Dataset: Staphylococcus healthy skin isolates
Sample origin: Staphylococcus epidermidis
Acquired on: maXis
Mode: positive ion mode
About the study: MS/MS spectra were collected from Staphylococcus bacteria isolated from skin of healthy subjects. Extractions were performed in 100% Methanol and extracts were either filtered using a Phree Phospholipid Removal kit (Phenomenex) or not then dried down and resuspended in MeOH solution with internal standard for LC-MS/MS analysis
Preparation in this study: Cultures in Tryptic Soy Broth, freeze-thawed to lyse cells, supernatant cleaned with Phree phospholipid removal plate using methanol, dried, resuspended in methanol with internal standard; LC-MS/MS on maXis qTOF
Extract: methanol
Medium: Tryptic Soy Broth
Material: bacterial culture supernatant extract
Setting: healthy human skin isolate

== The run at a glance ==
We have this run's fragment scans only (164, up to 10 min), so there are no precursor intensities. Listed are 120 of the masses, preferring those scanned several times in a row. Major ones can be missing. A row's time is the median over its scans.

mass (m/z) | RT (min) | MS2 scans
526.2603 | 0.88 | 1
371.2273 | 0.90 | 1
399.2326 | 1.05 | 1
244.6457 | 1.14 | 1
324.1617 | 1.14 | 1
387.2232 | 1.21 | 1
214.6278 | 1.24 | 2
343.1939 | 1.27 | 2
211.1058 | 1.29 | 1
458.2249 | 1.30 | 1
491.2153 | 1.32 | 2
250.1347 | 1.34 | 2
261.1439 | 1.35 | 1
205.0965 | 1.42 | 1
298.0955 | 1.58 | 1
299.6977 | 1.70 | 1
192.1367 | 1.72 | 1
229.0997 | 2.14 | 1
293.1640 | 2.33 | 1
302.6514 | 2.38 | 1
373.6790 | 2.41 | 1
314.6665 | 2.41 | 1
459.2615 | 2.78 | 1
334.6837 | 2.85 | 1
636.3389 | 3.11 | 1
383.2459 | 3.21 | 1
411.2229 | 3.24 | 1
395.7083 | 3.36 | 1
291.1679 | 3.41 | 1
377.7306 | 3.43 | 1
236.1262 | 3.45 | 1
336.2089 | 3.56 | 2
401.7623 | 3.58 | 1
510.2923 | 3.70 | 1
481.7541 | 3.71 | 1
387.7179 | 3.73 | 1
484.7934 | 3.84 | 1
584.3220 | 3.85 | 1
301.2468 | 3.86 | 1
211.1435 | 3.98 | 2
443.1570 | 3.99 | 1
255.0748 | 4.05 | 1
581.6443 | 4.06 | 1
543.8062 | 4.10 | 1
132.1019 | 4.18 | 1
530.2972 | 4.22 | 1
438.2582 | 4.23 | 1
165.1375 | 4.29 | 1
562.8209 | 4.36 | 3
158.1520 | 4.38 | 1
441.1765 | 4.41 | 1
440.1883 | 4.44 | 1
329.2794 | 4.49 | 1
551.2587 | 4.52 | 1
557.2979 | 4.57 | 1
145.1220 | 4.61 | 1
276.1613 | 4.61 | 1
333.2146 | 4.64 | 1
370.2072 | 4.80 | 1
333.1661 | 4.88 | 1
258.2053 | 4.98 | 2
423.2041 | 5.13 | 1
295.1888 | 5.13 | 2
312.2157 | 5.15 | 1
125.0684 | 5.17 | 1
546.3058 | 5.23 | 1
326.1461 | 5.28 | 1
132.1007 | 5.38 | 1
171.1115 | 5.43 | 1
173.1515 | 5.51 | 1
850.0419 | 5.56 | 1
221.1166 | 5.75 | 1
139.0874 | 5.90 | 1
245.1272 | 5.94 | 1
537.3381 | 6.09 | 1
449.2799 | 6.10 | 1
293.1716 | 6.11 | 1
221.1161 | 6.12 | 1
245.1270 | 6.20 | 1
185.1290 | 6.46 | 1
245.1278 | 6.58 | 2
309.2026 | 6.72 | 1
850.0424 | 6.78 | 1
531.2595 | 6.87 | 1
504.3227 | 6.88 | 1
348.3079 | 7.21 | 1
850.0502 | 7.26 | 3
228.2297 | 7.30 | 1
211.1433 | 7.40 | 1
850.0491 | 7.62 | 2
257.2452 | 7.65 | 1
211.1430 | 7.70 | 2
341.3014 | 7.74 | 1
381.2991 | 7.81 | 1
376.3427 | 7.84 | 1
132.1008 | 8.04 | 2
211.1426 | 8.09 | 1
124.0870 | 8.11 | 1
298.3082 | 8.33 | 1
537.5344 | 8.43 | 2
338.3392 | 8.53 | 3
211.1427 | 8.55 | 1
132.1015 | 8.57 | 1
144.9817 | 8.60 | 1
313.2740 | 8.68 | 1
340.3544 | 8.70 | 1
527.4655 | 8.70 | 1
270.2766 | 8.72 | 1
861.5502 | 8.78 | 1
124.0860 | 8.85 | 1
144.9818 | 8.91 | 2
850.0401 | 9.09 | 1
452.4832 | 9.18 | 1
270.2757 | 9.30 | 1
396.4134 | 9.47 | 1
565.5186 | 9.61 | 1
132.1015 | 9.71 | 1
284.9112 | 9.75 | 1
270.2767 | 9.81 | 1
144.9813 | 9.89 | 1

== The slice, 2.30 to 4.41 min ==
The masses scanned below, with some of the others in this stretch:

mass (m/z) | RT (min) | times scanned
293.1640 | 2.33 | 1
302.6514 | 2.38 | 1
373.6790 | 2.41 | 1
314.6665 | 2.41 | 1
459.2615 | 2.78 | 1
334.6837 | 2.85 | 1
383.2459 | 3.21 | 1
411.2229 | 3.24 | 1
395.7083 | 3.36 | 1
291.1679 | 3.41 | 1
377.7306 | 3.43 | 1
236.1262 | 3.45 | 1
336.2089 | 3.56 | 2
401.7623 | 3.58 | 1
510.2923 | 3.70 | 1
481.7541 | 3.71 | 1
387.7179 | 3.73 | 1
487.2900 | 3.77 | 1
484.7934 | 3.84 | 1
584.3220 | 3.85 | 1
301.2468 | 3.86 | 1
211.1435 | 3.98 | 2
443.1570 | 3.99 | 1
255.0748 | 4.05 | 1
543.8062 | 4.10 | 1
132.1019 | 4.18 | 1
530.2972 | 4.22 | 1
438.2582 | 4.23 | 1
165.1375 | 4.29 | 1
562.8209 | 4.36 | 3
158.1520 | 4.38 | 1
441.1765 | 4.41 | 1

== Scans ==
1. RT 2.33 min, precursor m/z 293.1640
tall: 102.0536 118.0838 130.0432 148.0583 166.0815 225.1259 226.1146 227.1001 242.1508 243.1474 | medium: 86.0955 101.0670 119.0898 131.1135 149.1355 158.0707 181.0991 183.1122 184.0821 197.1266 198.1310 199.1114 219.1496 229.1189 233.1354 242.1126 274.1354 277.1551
Losses from the precursor: C6H10O5 to 131.1135. Fragments with one fitting formula: 102.0536 C4H8NO2+, 86.0955 C5H12N+. Formula: undetermined. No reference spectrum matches.

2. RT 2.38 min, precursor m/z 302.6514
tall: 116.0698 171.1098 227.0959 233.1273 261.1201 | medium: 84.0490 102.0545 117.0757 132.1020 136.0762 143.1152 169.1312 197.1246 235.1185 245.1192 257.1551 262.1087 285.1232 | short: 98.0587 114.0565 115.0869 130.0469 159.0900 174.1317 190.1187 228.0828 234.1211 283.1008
Fragments with one fitting formula: 102.0545 C4H8NO2+. Formula: undetermined. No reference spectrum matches.

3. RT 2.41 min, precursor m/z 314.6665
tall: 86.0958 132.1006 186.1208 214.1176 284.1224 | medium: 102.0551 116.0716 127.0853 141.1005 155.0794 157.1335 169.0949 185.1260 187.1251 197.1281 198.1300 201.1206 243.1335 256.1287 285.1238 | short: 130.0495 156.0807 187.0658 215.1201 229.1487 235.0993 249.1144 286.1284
Fragments with one fitting formula: 102.0551 C4H8NO2+, 86.0958 C5H12N+. Formula: undetermined. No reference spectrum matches.

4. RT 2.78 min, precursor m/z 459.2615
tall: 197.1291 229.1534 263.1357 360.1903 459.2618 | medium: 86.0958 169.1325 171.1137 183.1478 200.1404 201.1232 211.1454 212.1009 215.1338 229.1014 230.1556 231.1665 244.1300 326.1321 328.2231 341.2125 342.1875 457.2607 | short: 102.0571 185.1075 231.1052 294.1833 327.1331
Tentative composition C21H39N4O5S+.
Annotated peaks: 86.0958: C5H12N+ | 169.1325: C9H17N2O+ | 171.1137: C8H15N2O2+ | 183.1478: C10H19N2O+ | 185.1075: C12H13N2+ | 197.1291: C10H17N2O2+ | 201.1232: C9H17N2O3+ | 212.1009: C9H14N3O3+ | 229.1534: C11H21N2O3+ | 231.1052: C11H19O3S+ | 328.2231: C16H30N3O4+ loss of C5H9NOS | 459.2618: C21H39N4O5S+ precursor

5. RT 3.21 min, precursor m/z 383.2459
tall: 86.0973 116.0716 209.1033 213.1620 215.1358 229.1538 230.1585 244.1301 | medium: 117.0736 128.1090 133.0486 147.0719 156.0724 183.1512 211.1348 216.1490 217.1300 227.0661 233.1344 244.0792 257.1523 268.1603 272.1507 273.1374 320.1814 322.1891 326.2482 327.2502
Fragments with one fitting formula: 116.0716 C5H10NO2+, 86.0973 C5H12N+. Formula: undetermined. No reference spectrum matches.

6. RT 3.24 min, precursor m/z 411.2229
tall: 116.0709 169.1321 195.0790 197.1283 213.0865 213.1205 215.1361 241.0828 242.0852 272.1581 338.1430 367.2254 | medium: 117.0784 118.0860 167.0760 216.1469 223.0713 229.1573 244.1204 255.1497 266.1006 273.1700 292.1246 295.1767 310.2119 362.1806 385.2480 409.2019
Fragments with one fitting formula: 118.0860 C5H12NO2+, 116.0709 C5H10NO2+. Formula: undetermined. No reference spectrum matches.

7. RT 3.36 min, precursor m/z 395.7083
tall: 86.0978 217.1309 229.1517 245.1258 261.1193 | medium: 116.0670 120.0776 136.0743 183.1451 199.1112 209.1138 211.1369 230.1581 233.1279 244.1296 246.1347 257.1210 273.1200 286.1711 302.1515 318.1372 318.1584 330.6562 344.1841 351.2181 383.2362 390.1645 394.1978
Fragments with one fitting formula: 86.0978 C5H12N+. Formula: undetermined. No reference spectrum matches.

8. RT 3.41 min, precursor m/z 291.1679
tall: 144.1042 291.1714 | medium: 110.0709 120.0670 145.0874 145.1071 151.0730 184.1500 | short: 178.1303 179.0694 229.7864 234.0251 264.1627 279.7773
Ion formula C16H23N2O3+; adduct and structure open. A better scan would help confirm this. Some main peaks are unassigned, so the spectrum may be mixed.

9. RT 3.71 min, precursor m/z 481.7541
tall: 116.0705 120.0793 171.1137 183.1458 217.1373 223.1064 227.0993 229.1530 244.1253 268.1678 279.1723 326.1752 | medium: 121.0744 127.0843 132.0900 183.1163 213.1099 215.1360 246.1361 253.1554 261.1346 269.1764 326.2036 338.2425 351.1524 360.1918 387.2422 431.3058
Fragments with one fitting formula: 116.0705 C5H10NO2+. Formula: undetermined. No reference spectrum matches.

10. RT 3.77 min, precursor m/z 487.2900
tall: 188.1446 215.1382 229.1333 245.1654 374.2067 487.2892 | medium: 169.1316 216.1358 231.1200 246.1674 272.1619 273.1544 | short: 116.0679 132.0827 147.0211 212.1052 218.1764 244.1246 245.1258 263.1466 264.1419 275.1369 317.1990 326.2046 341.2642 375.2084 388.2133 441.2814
Tentative composition C26H39N4O5+.
Annotated peaks: 169.1316: C9H17N2O+ | 188.1446: C13H18N+ | 215.1382: C10H19N2O3+ | 218.1764: C11H24NO3+ | 229.1333: C14H17N2O+ | 231.1200: C11H19O5+ | 245.1654: C15H21N2O+ | 273.1544: C11H21N4O4+ | 317.1990: C17H25N4O2+ loss of C9H14O3 | 326.2046: C16H28N3O4+ loss of C10H11NO | 388.2133: C22H30NO5+ loss of C4H9N3 | 441.2814: C25H37N4O3+ loss of CH2O2 | 487.2892: C26H39N4O5+ precursor

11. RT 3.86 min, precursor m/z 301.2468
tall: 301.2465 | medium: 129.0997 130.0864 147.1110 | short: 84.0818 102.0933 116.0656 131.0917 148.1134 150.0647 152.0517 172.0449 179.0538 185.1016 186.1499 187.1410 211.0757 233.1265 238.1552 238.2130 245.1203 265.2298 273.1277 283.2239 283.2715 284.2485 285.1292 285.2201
Tentative composition C16H33N2O3+.

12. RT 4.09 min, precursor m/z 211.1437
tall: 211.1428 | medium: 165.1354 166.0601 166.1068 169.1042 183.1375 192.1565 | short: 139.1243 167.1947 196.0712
Tentative composition C11H19N2O2+. A better scan would help confirm this.

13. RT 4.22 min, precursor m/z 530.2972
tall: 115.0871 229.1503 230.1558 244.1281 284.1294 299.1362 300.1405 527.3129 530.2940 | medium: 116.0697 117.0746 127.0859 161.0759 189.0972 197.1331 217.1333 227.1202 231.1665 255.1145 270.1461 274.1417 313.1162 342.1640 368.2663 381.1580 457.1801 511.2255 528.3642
Fragments with one fitting formula: 116.0697 C5H10NO2+, 115.0871 C5H11N2O+. Formula: undetermined. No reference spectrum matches.

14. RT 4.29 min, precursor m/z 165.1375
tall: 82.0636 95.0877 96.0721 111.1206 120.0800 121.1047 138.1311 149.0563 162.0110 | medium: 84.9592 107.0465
Tentative composition C10H17N2+. A better scan would help confirm this. Some main peaks are unassigned, so the spectrum may be mixed.

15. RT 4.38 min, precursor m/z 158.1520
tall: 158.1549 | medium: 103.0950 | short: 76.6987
Ion formula C9H20NO+; adduct and structure open. A better scan would help confirm this.

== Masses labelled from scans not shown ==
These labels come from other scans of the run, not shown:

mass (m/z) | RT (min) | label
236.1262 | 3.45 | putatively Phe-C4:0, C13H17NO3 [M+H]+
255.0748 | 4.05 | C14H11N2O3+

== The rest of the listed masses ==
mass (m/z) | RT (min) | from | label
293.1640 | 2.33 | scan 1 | no label
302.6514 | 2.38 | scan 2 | no label
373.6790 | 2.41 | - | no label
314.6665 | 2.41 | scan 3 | no label
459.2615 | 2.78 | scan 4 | tentatively C21H39N4O5S+
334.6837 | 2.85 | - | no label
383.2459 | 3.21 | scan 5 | no label
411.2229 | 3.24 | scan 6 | no label
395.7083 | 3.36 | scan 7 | no label
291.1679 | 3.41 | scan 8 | probably C16H23N2O3+ (the spectrum may be mixed)
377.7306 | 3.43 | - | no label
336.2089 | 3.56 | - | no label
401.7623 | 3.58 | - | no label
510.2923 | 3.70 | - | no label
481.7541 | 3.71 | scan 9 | no label
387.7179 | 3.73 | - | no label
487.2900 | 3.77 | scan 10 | tentatively C26H39N4O5+
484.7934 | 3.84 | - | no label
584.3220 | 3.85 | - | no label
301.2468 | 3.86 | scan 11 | tentatively C16H33N2O3+
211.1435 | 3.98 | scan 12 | tentatively C11H19N2O2+
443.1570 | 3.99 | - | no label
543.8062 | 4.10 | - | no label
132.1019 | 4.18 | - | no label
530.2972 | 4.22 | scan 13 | no label
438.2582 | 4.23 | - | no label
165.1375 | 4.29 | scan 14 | tentatively C10H17N2+ (the spectrum may be mixed)
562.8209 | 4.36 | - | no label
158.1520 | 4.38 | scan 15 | probably C9H20NO+
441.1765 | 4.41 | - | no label